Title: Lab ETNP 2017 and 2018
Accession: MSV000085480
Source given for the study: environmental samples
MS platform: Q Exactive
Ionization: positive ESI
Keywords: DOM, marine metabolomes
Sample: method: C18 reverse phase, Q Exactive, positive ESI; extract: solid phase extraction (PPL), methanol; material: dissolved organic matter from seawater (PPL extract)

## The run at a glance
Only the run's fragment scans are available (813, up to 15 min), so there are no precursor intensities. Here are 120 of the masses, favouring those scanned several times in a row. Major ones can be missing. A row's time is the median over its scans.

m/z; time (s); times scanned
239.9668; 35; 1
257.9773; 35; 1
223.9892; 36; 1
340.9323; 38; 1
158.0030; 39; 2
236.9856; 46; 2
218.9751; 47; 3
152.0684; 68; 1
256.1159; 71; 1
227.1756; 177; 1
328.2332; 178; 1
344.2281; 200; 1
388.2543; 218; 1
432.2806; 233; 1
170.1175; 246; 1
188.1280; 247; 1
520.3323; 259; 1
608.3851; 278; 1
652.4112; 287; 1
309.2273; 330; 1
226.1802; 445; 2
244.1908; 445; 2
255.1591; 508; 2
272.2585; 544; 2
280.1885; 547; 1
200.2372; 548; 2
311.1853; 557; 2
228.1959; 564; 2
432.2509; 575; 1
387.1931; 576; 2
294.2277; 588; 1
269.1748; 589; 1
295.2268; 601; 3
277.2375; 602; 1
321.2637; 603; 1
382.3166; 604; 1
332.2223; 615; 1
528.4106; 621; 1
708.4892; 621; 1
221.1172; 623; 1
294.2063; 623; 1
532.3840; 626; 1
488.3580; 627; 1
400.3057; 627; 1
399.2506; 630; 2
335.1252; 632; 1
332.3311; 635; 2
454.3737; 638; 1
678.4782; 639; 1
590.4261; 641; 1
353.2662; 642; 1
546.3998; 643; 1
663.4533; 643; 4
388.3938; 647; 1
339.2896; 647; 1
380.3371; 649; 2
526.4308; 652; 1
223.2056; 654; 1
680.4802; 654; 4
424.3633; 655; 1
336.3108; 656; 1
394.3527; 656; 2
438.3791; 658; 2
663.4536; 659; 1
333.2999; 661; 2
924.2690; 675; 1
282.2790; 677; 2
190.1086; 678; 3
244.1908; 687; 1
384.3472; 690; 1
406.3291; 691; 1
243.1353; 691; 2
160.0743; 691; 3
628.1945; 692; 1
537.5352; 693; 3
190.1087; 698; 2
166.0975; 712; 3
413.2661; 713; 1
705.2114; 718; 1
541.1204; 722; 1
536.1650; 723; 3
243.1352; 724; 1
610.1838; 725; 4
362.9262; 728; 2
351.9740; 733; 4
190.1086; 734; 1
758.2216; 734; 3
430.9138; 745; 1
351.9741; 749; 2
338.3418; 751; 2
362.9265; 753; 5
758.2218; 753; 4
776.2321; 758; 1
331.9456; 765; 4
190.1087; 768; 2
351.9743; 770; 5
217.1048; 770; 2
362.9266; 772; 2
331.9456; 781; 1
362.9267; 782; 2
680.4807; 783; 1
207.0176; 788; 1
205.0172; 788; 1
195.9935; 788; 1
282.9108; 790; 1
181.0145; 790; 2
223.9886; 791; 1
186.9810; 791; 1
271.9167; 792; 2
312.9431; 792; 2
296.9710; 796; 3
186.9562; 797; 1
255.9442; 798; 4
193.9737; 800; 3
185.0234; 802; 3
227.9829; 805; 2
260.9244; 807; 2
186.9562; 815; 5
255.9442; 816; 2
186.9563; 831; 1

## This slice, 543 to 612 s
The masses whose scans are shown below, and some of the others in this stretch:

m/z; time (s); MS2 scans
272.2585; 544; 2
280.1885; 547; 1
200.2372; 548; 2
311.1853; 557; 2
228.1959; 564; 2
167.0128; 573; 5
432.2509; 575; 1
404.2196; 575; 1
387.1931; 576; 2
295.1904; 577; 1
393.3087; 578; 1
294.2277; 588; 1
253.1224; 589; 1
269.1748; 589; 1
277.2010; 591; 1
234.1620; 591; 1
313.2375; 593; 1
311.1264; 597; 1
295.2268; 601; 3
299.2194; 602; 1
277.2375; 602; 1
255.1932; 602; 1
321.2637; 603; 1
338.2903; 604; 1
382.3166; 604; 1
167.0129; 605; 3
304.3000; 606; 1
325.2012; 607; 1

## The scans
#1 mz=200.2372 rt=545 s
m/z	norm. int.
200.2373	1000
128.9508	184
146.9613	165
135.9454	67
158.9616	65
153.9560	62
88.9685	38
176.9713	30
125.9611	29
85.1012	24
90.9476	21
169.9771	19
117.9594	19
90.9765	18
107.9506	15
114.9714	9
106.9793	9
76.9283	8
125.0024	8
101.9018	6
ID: Best ion formula, uncertain: C13H30N+. The call may need more than this one scan.

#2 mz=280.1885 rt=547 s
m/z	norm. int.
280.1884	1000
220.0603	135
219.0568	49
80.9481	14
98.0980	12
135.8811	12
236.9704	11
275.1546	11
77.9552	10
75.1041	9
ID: Ion formula C14H27NNaO3+; adduct and structure open. This ion alone may not settle the call.

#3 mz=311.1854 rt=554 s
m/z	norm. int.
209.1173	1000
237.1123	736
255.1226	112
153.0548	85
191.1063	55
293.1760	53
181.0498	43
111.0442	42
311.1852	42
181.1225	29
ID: Ion C17H27O5+, likely [M+H]+ of C17H26O5; structure open.
Peak assignments:
- 111.0442 C6H7O2+
- 153.0548 C8H9O3+
- 181.0498 C9H9O4+
- 191.1063 C12H15O2+
- 209.1173 C12H17O3+
- 237.1123 C13H17O4+
- 255.1226 C13H19O5+
- 293.1760 C17H25O4+
- 311.1852 C17H27O5+ precursor

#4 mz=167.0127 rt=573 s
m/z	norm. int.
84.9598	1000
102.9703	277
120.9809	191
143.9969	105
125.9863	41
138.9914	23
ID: Reads as inorganic or metal-containing ion.

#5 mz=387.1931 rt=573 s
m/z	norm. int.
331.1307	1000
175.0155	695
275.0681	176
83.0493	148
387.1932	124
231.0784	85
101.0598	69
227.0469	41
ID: Mass differences fit C4H8 to 331.1307. Ranked ion formulas (unconfirmed): C19H32O6P+, score 0.60; C24H28NaO3+, score 0.10. Under C19H32O6P+: assigned product ions: 331.1307 C15H24O6P+, 275.0681 C11H16O6P+, 231.0784 C10H16O4P+, 227.0469 C10H12O4P+, 175.0155 C6H8O4P+, 101.0598 C5H9O2+, 83.0493 C5H7O+. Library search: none.

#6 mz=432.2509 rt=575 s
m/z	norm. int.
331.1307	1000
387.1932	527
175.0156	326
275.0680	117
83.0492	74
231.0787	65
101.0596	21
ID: Best ion formula, uncertain: C21H39NO6P+. This ion alone may not settle the call.
Peak assignments:
- 83.0492 C5H7O+
- 175.0156 C6H8O4P+
- 231.0787 C10H16O4P+
- 275.0680 C11H16O6P+
- 331.1307 C15H24O6P+
- 387.1932 C19H32O6P+

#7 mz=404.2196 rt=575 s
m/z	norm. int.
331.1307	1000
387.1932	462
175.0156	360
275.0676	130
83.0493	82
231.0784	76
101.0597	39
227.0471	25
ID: Reads as metal adduct ion.

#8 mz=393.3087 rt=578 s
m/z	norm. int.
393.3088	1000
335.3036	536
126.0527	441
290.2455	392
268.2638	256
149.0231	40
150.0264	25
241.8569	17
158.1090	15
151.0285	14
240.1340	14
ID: Likely Myristamidopropyl betaine, CCCCCCCCCCCCCC(=O)NCCC[N+](C)(C)CC(=O)[O-] or a close isomer (C21H42N2O3, [M+Na]+).
Peak assignments:
- 126.0527 C4H9NNaO2+
- 268.2638 C17H34NO+
- 290.2455 C17H33NNaO+
- 335.3036 C19H40N2NaO+
- 393.3088 C21H42N2NaO3+ precursor

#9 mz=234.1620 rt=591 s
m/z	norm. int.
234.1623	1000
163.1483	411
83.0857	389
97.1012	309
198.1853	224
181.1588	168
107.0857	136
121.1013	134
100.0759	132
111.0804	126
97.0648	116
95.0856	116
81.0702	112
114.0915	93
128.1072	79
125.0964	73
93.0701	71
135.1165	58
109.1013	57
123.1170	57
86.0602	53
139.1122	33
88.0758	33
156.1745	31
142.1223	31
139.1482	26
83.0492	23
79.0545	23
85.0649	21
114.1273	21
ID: Best ion formula, uncertain: C12H25ClNO+.
Peak assignments:
- 79.0545 C6H7+
- 81.0702 C6H9+
- 83.0492 C5H7O+
- 83.0857 C6H11+
- 85.0649 C5H9O+
- 86.0602 C4H8NO+
- 88.0758 C4H10NO+
- 93.0701 C7H9+
- 95.0856 C7H11+
- 97.0648 C6H9O+
- 97.1012 C7H13+
- 100.0759 C5H10NO+
- 107.0857 C8H11+
- 109.1013 C8H13+
- 111.0804 C7H11O+
- 114.0915 C6H12NO+
- 114.1273 C7H16N+
- 121.1013 C9H13+
- 123.1170 C9H15+
- 125.0964 C8H13O+
- 128.1072 C7H14NO+
- 139.1482 C10H19+
- 142.1223 C8H16NO+
- 156.1745 C10H22N+
- 198.1853 C12H24NO+
- 234.1623 C12H25ClNO+ precursor

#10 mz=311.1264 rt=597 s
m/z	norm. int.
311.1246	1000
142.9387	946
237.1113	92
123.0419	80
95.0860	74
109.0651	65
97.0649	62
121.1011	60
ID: Low-mass fragments fit 121.1011 C9H13+, 109.0651 C7H9O+, 97.0649 C6H9O+, 95.0860 C7H11+. No formula scored well. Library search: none.

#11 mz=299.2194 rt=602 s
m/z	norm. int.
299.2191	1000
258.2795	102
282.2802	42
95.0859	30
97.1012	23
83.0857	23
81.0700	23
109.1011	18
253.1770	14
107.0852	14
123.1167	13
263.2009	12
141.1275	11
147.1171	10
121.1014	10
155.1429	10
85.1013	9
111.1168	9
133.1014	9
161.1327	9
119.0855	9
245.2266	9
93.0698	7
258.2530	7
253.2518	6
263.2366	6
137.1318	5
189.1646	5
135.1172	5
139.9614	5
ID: Ion C15H32NaO4+, likely [M+Na]+ of C15H32O4; structure open. This ion alone may not settle the call.
Peak assignments:
- 81.0700 C6H9+
- 83.0857 C6H11+
- 85.1013 C6H13+
- 93.0698 C7H9+
- 95.0859 C7H11+
- 97.1012 C7H13+
- 107.0852 C8H11+
- 109.1011 C8H13+
- 111.1168 C8H15+
- 119.0855 C9H11+
- 121.1014 C9H13+
- 123.1167 C9H15+
- 133.1014 C10H13+
- 135.1172 C10H15+
- 137.1318 C10H17+
- 141.1275 C9H17O+
- 147.1171 C11H15+
- 155.1429 C10H19O+
- 161.1327 C12H17+
- 189.1646 C14H21+
- 253.1770 C13H26NaO3+
- 299.2191 C15H32NaO4+ precursor

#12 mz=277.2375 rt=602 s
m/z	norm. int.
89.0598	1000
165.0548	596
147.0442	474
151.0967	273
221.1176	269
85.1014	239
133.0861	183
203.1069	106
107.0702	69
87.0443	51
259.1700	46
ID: Appears at about the same time as scan 11, and together they fit one molecule, C15H32O4, as [M+Na]+ there and [M+H]+ here. [M+H]+ of C15H32O4; best candidate, uncertain: 2-[2-(2-nonoxyethoxy)ethoxy]ethanol, CCCCCCCCCOCCOCCOCCO.
Structure candidates for C15H32O4 [M+H]+, most likely first:
- 2-[2-(2-nonoxyethoxy)ethoxy]ethanol, CCCCCCCCCOCCOCCOCCO (0.62)
- other (0.38)
Peak assignments:
- 85.1014 C6H13+
- 87.0443 C4H7O2+
- 107.0702 C4H11O3+
- 151.0967 C6H15O4+

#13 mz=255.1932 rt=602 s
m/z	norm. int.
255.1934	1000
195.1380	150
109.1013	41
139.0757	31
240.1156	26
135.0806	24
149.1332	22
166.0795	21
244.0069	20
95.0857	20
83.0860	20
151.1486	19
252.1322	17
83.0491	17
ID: Ion formula C13H28NaO3+; adduct and structure open. This ion alone may not settle the call.

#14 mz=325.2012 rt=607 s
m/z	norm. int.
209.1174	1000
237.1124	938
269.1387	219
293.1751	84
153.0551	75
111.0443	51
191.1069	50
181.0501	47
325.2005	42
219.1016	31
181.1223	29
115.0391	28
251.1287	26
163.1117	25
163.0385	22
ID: Ion C18H29O5+, likely [M+H]+ of C18H28O5; structure open.
Peak assignments:
- 111.0443 C6H7O2+
- 153.0551 C8H9O3+
- 181.0501 C9H9O4+
- 191.1069 C12H15O2+
- 209.1174 C12H17O3+
- 237.1124 C13H17O4+
- 269.1387 C14H21O5+
- 293.1751 C17H25O4+
- 325.2005 C18H29O5+ precursor

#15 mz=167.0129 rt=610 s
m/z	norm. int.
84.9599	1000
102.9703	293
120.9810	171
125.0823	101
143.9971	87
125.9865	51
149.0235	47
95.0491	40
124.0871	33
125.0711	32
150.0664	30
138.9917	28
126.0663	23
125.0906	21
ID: Reads as inorganic or metal-containing ion.

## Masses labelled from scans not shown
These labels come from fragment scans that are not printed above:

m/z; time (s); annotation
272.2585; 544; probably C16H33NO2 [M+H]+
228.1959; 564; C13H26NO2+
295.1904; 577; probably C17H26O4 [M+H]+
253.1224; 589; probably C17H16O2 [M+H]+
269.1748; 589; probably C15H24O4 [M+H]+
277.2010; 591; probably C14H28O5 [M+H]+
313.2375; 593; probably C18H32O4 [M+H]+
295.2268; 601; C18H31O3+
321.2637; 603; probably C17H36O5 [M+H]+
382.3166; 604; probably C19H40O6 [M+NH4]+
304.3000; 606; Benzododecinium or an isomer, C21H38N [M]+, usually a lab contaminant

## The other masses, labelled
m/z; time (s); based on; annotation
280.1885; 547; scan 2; probably C14H27NNaO3+
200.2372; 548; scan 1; tentatively C13H30N+
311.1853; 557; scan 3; probably C17H26O5 [M+H]+
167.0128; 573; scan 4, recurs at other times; probably an inorganic or metal-containing ion (perhaps background, or a peak's tail)
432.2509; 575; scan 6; tentatively C21H39NO6P+
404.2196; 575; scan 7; probably a metal adduct ion
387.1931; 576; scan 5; not assigned
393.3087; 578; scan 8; likely Myristamidopropyl betaine or an isomer, C21H42N2O3 [M+Na]+, usually a lab contaminant
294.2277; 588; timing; probably [M+NH4]+ of the molecule that gives 277.2010 (C14H28O5)
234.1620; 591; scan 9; tentatively C12H25ClNO+
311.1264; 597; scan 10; not assigned
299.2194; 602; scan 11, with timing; probably [M+Na]+ of the molecule that gives 277.2375 (tentatively 2-[2-(2-nonoxyethoxy)ethoxy]ethanol), usually a lab contaminant
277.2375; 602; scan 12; tentatively 2-[2-(2-nonoxyethoxy)ethoxy]ethanol, C15H32O4 [M+H]+, usually a lab contaminant
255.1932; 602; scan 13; probably C13H28NaO3+
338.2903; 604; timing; probably [M+NH4]+ of the molecule that gives 321.2637 (C17H36O5)
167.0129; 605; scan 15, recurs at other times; probably an inorganic or metal-containing ion (perhaps background, or a peak's tail)
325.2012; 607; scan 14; probably C18H28O5 [M+H]+

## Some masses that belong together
- At 591 s, 2 masses probably come from one molecule, C14H28O5: 277.2010 [M+H]+ and 294.2277 [M+NH4]+.
- At 602 s, 2 masses probably come from one molecule, tentatively 2-[2-(2-nonoxyethoxy)ethoxy]ethanol (C15H32O4), usually a lab contaminant: 277.2375 [M+H]+ and 299.2194 [M+Na]+.
- At 603 s, 2 masses probably come from one molecule, C17H36O5: 321.2637 [M+H]+ and 338.2903 [M+NH4]+.